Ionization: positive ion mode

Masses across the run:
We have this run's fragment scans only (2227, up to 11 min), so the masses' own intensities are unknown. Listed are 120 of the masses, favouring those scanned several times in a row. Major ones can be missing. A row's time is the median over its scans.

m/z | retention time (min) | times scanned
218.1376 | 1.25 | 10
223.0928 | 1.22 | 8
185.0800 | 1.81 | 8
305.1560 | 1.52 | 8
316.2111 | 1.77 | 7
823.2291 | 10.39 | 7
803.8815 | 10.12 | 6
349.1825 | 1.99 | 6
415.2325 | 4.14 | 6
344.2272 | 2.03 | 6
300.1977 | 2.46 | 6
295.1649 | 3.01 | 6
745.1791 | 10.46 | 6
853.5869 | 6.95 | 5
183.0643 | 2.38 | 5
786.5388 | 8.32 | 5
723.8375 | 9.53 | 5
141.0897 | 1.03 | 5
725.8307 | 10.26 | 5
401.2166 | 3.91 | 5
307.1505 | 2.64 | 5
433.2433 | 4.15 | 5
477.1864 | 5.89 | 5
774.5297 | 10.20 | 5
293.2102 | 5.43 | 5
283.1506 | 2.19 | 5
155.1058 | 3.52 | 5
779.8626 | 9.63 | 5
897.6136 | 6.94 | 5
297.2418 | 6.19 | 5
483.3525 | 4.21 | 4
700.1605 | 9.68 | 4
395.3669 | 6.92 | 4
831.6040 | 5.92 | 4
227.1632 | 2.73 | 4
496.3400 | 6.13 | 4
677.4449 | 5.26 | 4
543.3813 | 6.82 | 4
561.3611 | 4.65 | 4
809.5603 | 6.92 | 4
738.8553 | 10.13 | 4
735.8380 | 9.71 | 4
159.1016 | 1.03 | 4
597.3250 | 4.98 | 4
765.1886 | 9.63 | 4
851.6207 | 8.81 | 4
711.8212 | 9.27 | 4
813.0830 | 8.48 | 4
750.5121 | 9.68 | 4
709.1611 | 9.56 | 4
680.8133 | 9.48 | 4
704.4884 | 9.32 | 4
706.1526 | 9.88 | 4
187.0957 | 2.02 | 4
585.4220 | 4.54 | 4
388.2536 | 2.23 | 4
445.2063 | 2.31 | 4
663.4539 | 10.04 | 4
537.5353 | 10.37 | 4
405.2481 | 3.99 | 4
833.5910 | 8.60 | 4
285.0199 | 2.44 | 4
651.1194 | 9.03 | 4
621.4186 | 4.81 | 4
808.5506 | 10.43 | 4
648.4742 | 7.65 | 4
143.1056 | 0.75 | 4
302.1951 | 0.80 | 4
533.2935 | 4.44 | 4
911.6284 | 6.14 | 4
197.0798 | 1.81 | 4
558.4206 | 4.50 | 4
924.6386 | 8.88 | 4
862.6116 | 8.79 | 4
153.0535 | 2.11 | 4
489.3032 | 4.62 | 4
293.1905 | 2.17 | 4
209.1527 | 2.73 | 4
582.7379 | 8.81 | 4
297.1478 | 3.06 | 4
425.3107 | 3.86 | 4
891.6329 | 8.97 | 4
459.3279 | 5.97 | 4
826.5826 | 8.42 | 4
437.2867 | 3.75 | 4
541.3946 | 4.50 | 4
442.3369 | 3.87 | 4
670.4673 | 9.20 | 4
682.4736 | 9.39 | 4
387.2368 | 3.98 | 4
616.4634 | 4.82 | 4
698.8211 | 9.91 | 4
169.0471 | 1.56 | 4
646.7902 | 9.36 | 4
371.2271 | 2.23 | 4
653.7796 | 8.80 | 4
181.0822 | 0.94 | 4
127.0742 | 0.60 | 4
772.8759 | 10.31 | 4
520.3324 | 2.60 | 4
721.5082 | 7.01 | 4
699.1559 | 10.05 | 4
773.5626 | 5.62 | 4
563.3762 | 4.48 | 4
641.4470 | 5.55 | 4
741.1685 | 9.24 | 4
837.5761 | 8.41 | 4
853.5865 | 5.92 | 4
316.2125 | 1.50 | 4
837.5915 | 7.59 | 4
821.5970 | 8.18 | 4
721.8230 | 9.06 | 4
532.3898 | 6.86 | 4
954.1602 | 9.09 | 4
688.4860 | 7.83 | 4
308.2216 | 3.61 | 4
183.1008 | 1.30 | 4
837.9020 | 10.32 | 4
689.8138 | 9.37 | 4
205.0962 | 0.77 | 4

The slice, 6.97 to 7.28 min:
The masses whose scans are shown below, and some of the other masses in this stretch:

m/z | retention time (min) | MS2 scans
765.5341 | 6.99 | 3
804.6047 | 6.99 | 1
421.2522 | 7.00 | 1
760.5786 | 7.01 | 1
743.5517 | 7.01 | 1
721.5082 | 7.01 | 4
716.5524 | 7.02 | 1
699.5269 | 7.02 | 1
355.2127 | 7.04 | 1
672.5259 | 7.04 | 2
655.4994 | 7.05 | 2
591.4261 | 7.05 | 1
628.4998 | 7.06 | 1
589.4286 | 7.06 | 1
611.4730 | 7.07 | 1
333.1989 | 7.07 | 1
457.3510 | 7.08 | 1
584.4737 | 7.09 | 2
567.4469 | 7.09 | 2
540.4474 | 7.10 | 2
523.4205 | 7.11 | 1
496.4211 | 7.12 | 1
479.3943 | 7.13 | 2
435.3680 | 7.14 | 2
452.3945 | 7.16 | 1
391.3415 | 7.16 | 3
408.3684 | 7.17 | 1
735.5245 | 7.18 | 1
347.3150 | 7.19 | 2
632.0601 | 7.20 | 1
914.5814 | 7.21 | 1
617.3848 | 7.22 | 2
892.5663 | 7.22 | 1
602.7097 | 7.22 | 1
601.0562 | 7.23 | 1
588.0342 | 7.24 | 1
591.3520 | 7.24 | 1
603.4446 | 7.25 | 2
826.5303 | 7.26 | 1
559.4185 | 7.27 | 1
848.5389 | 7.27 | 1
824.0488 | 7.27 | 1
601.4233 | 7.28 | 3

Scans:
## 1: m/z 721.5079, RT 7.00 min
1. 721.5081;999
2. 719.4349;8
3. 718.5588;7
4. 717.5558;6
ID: Ion formula C36H74NaO12+; adduct and structure open. This ion alone may not settle the call.

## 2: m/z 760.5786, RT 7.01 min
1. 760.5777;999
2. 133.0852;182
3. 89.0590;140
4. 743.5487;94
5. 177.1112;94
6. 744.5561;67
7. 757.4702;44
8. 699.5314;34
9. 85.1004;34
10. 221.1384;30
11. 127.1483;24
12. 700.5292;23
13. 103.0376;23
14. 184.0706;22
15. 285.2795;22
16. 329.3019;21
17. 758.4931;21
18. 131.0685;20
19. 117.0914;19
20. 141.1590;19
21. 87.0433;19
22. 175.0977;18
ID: [M+NH4]+ of C38H78O13; a weak lead is CCCCCCCCCCCCCCOCCOCCOCCOCCOCCOCCOCCOCCOCCOCCOCCOCCO or something close to it.
Peaks: m/z 85.1004 C6H13+ | m/z 87.0433 C4H7O2+ | m/z 89.0590 C4H9O2+ | m/z 117.0914 C6H13O2+ | m/z 127.1483 C9H19+ | m/z 133.0852 C6H13O3+ | m/z 177.1112 C8H17O4+ | m/z 221.1384 C10H21O5+ | m/z 285.2795 C18H37O2+ | m/z 743.5487 C38H79O13+ (loss of NH3) | m/z 760.5777 precursor
Chance of each structure for C38H78O13 [M+NH4]+: CCCCCCCCCCCCCCOCCOCCOCCOCCOCCOCCOCCOCCOCCOCCOCCOCCO: 40% | something else: 60%

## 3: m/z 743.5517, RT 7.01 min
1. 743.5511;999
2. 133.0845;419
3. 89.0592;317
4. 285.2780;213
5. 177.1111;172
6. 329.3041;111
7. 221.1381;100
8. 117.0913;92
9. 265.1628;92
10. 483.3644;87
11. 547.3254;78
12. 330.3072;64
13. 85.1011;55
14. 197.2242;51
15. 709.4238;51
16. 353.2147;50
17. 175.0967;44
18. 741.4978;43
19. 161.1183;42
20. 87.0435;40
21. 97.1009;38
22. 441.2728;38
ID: Comes out with scan 2, and together they fit one molecule, C38H78O13, as [M+NH4]+ there and [M+H]+ here. That would make the ion C38H79O13+.
Peaks: m/z 85.1011 C6H13+ | m/z 87.0435 C4H7O2+ | m/z 89.0592 C4H9O2+ | m/z 97.1009 C7H13+ | m/z 117.0913 C6H13O2+ | m/z 175.0967 C8H15O4+ | m/z 177.1111 C8H17O4+ | m/z 221.1381 C10H21O5+ | m/z 285.2780 C18H37O2+ | m/z 329.3041 C20H41O3+ | m/z 353.2147 C16H33O8+ | m/z 743.5511 precursor
Chance of each structure for C38H78O13 [M+H]+: CCCCCCCCCCCCCCOCCOCCOCCOCCOCCOCCOCCOCCOCCOCCOCCOCCO: 46% | something else: 54%

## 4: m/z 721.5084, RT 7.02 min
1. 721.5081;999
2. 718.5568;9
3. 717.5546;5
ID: Ion formula C36H74NaO12+; adduct and structure open. This ion alone may not settle the call.

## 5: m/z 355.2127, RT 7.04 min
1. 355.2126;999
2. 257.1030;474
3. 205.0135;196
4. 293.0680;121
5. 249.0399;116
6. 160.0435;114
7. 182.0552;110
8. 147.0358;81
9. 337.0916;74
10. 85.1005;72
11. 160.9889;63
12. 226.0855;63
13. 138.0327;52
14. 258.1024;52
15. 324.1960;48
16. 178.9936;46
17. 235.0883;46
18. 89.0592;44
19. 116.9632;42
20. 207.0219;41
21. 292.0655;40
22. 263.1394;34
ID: Fragments with one fitting formula: 89.0592 C4H9O2+, 85.1005 C6H13+.

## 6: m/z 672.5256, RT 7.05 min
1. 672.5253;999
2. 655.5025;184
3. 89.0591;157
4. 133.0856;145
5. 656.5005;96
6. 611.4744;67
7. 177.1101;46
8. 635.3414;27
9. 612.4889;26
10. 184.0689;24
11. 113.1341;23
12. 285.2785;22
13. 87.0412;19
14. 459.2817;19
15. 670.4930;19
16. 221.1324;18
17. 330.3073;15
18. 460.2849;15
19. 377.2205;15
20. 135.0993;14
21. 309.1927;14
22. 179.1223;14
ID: Best ion formula, uncertain: C34H74NO11+. This scan alone may not settle the call.

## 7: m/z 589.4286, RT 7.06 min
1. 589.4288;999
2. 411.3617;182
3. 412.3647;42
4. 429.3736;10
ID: Best ion formula, uncertain: C30H62NaO9+. This ion alone may not settle the call.

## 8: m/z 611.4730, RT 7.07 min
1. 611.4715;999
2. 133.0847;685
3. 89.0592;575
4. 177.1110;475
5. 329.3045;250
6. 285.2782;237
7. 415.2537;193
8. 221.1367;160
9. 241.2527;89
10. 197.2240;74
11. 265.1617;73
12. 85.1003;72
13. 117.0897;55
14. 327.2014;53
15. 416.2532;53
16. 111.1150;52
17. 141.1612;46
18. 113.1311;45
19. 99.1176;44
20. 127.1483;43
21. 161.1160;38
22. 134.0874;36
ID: Likely CCCCCCCCCCCCCCOCCOCCOCCOCCOCCOCCOCCOCCOCCO or a close isomer (C32H66O10, [M+H]+). Likely class: Organooxygen compounds.
Peaks: m/z 85.1003 C6H13+ | m/z 89.0592 C4H9O2+ | m/z 99.1176 C7H15+ | m/z 127.1483 C9H19+ | m/z 133.0847 C6H13O3+ | m/z 161.1160 C8H17O3+ | m/z 177.1110 C8H17O4+ | m/z 241.2527 C16H33O+ | m/z 285.2782 C18H37O2+ | m/z 327.2014 C14H31O8+ | m/z 329.3045 C20H41O3+ | m/z 415.2537 C18H39O10+ | m/z 611.4715 precursor

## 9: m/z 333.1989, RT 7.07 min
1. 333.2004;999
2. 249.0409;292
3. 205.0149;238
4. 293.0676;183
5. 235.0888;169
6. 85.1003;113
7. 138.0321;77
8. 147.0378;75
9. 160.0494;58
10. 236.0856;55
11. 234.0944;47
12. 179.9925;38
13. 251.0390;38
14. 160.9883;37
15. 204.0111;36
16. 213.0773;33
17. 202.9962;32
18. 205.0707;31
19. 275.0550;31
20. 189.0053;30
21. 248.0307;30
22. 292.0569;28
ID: Reads as calcium adduct ion (CaC13H33N4OS+).

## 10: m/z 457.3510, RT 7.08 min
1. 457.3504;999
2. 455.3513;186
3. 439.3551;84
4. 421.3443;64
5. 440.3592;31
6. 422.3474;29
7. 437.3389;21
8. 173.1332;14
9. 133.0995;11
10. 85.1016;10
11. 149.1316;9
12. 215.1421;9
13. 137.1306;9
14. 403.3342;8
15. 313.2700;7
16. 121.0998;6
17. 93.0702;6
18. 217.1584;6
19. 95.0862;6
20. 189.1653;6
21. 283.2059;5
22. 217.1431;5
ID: Fragments with one fitting formula: 149.1316 C11H17+, 85.1016 C6H13+.

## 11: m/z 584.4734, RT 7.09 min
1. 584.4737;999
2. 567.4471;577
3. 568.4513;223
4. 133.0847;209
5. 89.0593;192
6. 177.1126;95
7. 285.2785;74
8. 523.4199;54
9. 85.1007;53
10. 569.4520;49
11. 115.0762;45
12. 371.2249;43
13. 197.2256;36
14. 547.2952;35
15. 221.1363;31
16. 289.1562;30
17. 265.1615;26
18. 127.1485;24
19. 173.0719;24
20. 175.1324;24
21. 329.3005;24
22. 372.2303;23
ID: [M+NH4]+ of C30H62O9; a weak lead is CCCCCCCCCCCCCCOCCOCCOCCOCCOCCOCCOCCOCCO or something close to it. Likely class: Organooxygen compounds.
Peaks: m/z 85.1007 C6H13+ | m/z 89.0593 C4H9O2+ | m/z 127.1485 C9H19+ | m/z 133.0847 C6H13O3+ | m/z 175.1324 C9H19O3+ | m/z 177.1126 C8H17O4+ | m/z 197.2256 C14H29+ | m/z 285.2785 C18H37O2+ | m/z 523.4199 C28H59O8+ (loss of C2H7NO) | m/z 567.4471 C30H63O9+ (loss of NH3) | m/z 584.4737 precursor

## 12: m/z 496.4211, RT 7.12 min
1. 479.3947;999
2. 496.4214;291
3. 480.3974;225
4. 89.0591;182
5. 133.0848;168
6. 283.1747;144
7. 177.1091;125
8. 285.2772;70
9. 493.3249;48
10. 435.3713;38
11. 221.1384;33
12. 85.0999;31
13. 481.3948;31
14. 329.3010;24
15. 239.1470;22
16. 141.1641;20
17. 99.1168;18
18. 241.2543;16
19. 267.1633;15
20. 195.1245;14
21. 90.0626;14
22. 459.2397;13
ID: Best ion formula, uncertain: C26H58NO7+. This scan alone may not settle the call.
Peaks: m/z 283.1747 C12H27O7+ | m/z 479.3947 C26H55O7+ (loss of NH3) | m/z 496.4214 precursor
Chance of each structure for C26H54O7 [M+NH4]+: 3,6,9,12,15,18-Hexaoxadotriacontan-1-ol, CCCCCCCCCCCCCCOCCOCCOCCOCCOCCOCCO: 24% | something else: 76%

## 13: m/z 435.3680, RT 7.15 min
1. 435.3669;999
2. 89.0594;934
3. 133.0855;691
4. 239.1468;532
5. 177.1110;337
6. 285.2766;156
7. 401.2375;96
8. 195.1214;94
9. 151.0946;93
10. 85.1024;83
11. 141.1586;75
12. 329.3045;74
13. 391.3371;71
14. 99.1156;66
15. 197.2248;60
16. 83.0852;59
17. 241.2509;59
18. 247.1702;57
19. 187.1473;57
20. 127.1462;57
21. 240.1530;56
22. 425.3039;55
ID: Likely formula C24H50O6 ([M+H]+, ion C24H51O6+). This scan alone may not settle the call.
Peaks: m/z 83.0852 C6H11+ | m/z 187.1473 C14H19+ | m/z 195.1214 C8H19O5+ | m/z 329.3045 C20H41O3+ | m/z 435.3669 precursor
Chance of each structure for C24H50O6 [M+H]+: CCCCCCCCCCCCCCOCCOCCOCCOCCOCCO: 31% | CCCCCCCCOCCOCCOCCOCCOCCOCCCCCC: 14% | something else: 55%

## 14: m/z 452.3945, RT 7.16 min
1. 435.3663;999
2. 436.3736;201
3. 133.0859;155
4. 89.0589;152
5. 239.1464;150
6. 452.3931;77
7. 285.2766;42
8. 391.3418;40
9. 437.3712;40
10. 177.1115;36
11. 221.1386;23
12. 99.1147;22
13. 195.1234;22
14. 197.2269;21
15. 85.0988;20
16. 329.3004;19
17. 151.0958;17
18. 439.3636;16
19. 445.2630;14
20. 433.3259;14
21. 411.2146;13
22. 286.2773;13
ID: Appears at about the same time as scan 13, and the two masses fit one molecule, C24H50O6, as [M+H]+ there and [M+NH4]+ here. [M+NH4]+ of C24H50O6; a weak lead is CCCCCCCCCCCCCCOCCOCCOCCOCCOCCO or something close to it.
Peaks: m/z 391.3418 C22H47O5+ (loss of C2H7NO) | m/z 435.3663 C24H51O6+ (loss of NH3) | m/z 452.3931 precursor

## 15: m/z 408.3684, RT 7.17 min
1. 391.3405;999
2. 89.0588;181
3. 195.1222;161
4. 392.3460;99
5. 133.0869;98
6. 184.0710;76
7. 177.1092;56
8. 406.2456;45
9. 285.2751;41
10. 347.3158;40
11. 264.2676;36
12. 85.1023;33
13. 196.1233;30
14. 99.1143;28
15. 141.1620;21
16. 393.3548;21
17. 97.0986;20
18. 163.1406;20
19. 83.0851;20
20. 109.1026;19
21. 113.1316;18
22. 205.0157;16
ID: Losses from the precursor: NH3 to 391.3405. Fragments with one fitting formula: 89.0588 C4H9O2+.

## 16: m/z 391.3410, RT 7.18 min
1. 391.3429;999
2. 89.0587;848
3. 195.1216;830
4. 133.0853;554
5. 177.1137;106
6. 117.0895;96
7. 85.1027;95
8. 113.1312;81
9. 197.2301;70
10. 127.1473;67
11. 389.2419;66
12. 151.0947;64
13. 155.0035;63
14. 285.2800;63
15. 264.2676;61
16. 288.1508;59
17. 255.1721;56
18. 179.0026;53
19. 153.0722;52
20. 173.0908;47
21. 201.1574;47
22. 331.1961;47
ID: Likely formula C22H46O5 ([M+H]+, ion C22H47O5+). This scan alone may not settle the call.
Peaks: m/z 127.1473 C9H19+ | m/z 195.1216 C8H19O5+ | m/z 391.3429 precursor
Chance of each structure for C22H46O5 [M+H]+: 2-[2-[2-(2-tetradecoxyethoxy)ethoxy]ethoxy]ethanol, CCCCCCCCCCCCCCOCCOCCOCCOCCO: 27% | 2-[2-[2-(2-tetradecan-6-yloxyethoxy)ethoxy]ethoxy]ethanol, CCCCCCCCC(CCCCC)OCCOCCOCCOCCO: 5% | 1-[2-[2-[2-(2-hexoxyethoxy)ethoxy]ethoxy]ethoxy]octane, CCCCCCCCOCCOCCOCCOCCOCCCCCC: 5% | 1-[2-[2-[2-(2-heptoxyethoxy)ethoxy]ethoxy]ethoxy]heptane, CCCCCCCOCCOCCOCCOCCOCCCCCCC: 4% | 2-[2-[2-(2-tetradecan-4-yloxyethoxy)ethoxy]ethoxy]ethanol, CCCCCCCCCCC(CCC)OCCOCCOCCOCCO: 3% | something else: 56%

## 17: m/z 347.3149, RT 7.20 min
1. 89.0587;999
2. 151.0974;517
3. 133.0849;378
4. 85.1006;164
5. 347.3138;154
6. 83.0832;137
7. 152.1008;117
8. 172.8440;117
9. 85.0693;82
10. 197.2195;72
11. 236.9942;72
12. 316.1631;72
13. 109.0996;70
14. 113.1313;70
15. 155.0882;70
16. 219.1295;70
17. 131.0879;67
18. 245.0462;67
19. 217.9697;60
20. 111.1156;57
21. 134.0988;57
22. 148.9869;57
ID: Likely formula C20H42O4 ([M+H]+, ion C20H43O4+). Likely class: Organooxygen compounds.
Peaks: m/z 85.1006 C6H13+ | m/z 347.3138 precursor
Chance of each structure for C20H42O4 [M+H]+: 2-[2-(2-tetradecoxyethoxy)ethoxy]ethanol, CCCCCCCCCCCCCCOCCOCCOCCO: 43% | 2-[2-(2-tetradecan-5-yloxyethoxy)ethoxy]ethanol, CCCCCCCCCC(CCCC)OCCOCCOCCO: 4% | 1-[2-[2-(2-hexoxyethoxy)ethoxy]ethoxy]octane, CCCCCCCCOCCOCCOCCOCCCCCC: 3% | 2-[2-(2-tetradecan-7-yloxyethoxy)ethoxy]ethanol, CCCCCCCC(CCCCCC)OCCOCCOCCO: 3% | something else: 47%

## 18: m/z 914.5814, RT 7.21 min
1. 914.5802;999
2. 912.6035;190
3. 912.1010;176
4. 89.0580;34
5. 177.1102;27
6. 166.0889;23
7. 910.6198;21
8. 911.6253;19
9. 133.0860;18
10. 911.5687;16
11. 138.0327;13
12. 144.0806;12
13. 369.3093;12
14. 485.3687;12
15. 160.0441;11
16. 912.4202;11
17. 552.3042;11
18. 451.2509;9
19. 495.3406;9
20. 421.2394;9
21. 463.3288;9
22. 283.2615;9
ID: Fragments with one fitting formula: 144.0806 C10H10N+, 133.0860 C6H13O3+.

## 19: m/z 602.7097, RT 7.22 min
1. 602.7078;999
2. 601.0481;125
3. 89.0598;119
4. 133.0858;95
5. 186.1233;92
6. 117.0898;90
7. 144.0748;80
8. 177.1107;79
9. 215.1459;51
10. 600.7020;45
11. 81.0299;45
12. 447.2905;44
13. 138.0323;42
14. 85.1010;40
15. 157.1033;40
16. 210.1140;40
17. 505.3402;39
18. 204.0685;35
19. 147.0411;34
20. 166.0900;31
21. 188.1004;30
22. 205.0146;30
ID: Fragments with one fitting formula: 133.0858 C6H13O3+, 89.0598 C4H9O2+, 85.1010 C6H13+.

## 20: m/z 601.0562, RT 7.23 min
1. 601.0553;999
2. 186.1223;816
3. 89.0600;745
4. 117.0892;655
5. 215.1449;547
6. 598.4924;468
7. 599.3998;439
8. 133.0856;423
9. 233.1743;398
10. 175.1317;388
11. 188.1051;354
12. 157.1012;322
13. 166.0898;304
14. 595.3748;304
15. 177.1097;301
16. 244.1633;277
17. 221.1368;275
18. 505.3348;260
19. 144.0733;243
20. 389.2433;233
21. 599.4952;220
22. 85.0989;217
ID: Fragments with one fitting formula: 157.1012 C12H13+, 133.0856 C6H13O3+, 89.0600 C4H9O2+.

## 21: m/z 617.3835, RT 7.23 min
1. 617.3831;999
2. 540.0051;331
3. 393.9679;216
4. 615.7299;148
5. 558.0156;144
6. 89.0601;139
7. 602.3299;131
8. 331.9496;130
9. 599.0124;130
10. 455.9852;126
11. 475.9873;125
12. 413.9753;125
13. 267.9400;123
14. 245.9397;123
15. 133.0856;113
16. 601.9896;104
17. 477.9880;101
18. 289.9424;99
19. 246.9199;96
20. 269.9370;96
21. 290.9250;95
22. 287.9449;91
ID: Fragments with one fitting formula: 133.0856 C6H13O3+, 89.0601 C4H9O2+.

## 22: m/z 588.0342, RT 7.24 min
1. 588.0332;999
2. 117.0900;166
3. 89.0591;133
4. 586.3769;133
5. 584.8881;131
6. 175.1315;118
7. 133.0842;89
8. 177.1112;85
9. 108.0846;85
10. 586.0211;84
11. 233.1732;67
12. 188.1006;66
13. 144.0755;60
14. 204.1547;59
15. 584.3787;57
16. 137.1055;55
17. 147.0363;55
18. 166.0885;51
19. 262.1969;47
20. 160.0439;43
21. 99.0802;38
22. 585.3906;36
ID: Fragments with one fitting formula: 99.0802 C6H11O+, 89.0591 C4H9O2+.

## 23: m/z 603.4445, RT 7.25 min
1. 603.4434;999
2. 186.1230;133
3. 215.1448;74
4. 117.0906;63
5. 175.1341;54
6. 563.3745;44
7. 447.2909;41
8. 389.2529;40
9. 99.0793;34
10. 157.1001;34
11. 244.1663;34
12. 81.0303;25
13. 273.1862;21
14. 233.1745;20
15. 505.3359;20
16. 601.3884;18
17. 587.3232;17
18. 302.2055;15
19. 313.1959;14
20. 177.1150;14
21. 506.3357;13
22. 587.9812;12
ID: Best ion formula, uncertain: C31H64NaO9+.

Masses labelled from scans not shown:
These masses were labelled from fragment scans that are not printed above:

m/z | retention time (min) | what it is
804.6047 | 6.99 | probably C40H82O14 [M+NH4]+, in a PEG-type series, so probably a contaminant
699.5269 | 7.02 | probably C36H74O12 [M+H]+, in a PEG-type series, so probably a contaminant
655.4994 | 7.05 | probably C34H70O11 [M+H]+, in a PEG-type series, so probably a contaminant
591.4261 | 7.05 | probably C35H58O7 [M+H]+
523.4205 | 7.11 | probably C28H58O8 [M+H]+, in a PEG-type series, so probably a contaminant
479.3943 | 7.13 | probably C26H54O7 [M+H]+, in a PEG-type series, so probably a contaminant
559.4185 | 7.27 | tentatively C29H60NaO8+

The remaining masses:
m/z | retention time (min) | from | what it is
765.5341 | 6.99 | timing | probably [M+Na]+ of the molecule that gives 760.5786 (C38H78O13), usually a lab contaminant
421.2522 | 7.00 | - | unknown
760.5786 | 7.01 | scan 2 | tentatively CCCCCCCCCCCCCCOCCOCCOCCOCCOCCOCCOCCOCCOCCOCCOCCOCCO or an isomer, C38H78O13 [M+NH4]+, usually a lab contaminant
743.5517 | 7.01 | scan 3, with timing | probably [M+H]+ of the molecule that gives 760.5786 (C38H78O13), usually a lab contaminant
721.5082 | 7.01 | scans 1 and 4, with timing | probably [M+Na]+ of the molecule that gives 699.5269 (C36H74O12), in a PEG-type series, so probably a contaminant
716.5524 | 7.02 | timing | probably [M+NH4]+ of the molecule that gives 699.5269 (C36H74O12), in a PEG-type series, so probably a contaminant
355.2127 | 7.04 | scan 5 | unknown
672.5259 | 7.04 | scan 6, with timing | probably [M+NH4]+ of the molecule that gives 655.4994 (C34H70O11), in a PEG-type series, so probably a contaminant
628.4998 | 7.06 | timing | probably [M+NH4]+ of the molecule that gives 611.4730 (likely CCCCCCCCCCCCCCOCCOCCOCCOCCOCCOCCOCCOCCOCCO or an isomer), usually a lab contaminant
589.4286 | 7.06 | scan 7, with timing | probably [M+Na]+ of the molecule that gives 584.4737 (tentatively CCCCCCCCCCCCCCOCCOCCOCCOCCOCCOCCOCCOCCO or an isomer), usually a lab contaminant
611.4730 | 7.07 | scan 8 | likely CCCCCCCCCCCCCCOCCOCCOCCOCCOCCOCCOCCOCCOCCO or an isomer, C32H66O10 [M+H]+, usually a lab contaminant
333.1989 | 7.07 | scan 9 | probably a calcium adduct ion
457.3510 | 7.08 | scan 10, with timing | probably [M+Na]+ of the molecule that gives 452.3945 (tentatively CCCCCCCCCCCCCCOCCOCCOCCOCCOCCO or an isomer), usually a lab contaminant
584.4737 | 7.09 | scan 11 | tentatively CCCCCCCCCCCCCCOCCOCCOCCOCCOCCOCCOCCOCCO or an isomer, C30H62O9 [M+NH4]+, usually a lab contaminant
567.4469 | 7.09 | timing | probably [M+H]+ of the molecule that gives 584.4737 (tentatively CCCCCCCCCCCCCCOCCOCCOCCOCCOCCOCCOCCOCCO or an isomer), usually a lab contaminant
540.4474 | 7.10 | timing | probably [M+NH4]+ of the molecule that gives 523.4205 (C28H58O8), in a PEG-type series, so probably a contaminant
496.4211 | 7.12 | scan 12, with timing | probably [M+NH4]+ of the molecule that gives 479.3943 (C26H54O7), in a PEG-type series, so probably a contaminant
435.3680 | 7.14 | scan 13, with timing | probably [M+H]+ of the molecule that gives 452.3945 (tentatively CCCCCCCCCCCCCCOCCOCCOCCOCCOCCO or an isomer), usually a lab contaminant
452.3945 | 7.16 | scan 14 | tentatively CCCCCCCCCCCCCCOCCOCCOCCOCCOCCO or an isomer, C24H50O6 [M+NH4]+, usually a lab contaminant
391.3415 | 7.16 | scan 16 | probably C22H46O5 [M+H]+, in a PEG-type series, so probably a contaminant
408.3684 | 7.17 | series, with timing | probably [M+NH4]+ of the molecule that gives 391.3415 (C22H46O5), in a PEG-type series, so probably a contaminant
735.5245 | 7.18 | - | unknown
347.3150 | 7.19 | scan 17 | probably C20H42O4 [M+H]+, in a PEG-type series, so probably a contaminant
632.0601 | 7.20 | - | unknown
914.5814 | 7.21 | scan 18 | unknown
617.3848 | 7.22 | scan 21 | unknown
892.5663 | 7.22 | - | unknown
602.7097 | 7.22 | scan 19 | unknown
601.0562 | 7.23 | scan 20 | unknown
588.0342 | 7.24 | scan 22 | unknown
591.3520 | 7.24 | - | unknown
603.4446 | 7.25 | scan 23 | tentatively C31H64NaO9+
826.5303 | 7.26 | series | probably a PEG-type polymer or detergent, one of a series 44.026 Da apart in neutral mass
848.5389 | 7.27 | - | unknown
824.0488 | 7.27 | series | probably a PEG-type polymer or detergent, one of a series 44.026 Da apart in neutral mass
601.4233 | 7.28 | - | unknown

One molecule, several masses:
- At 7.01 min, 3 masses probably come from one molecule, tentatively CCCCCCCCCCCCCCOCCOCCOCCOCCOCCOCCOCCOCCOCCOCCOCCOCCO or an isomer (C38H78O13), usually a lab contaminant: 760.5786 [M+NH4]+, 743.5517 [M+H]+ and 765.5341 [M+Na]+.
- At 7.02 min, 3 masses probably come from one molecule, C36H74O12, in a PEG-type series, so probably a contaminant: 699.5269 [M+H]+, 721.5082 [M+Na]+ and 716.5524 [M+NH4]+.
- At 7.05 min, 2 masses probably come from one molecule, C34H70O11, in a PEG-type series, so probably a contaminant: 655.4994 [M+H]+ and 672.5259 [M+NH4]+.
- At 7.07 min, 2 masses probably come from one molecule, likely CCCCCCCCCCCCCCOCCOCCOCCOCCOCCOCCOCCOCCOCCO or an isomer (C32H66O10), usually a lab contaminant: 611.4730 [M+H]+ and 628.4998 [M+NH4]+.
- At 7.09 min, 3 masses probably come from one molecule, tentatively CCCCCCCCCCCCCCOCCOCCOCCOCCOCCOCCOCCOCCO or an isomer (C30H62O9), usually a lab contaminant: 584.4737 [M+NH4]+, 567.4469 [M+H]+ and 589.4286 [M+Na]+.
- At 7.11 min, 2 masses probably come from one molecule, C28H58O8, in a PEG-type series, so probably a contaminant: 523.4205 [M+H]+ and 540.4474 [M+NH4]+.
- At 7.13 min, 2 masses probably come from one molecule, C26H54O7, in a PEG-type series, so probably a contaminant: 479.3943 [M+H]+ and 496.4211 [M+NH4]+.
- At 7.16 min, 3 masses probably come from one molecule, tentatively CCCCCCCCCCCCCCOCCOCCOCCOCCOCCO or an isomer (C24H50O6), usually a lab contaminant: 452.3945 [M+NH4]+, 435.3680 [M+H]+ and 457.3510 [M+Na]+.
- At 7.16 min, 2 masses probably come from one molecule, C22H46O5, in a PEG-type series, so probably a contaminant: 391.3415 [M+H]+ and 408.3684 [M+NH4]+.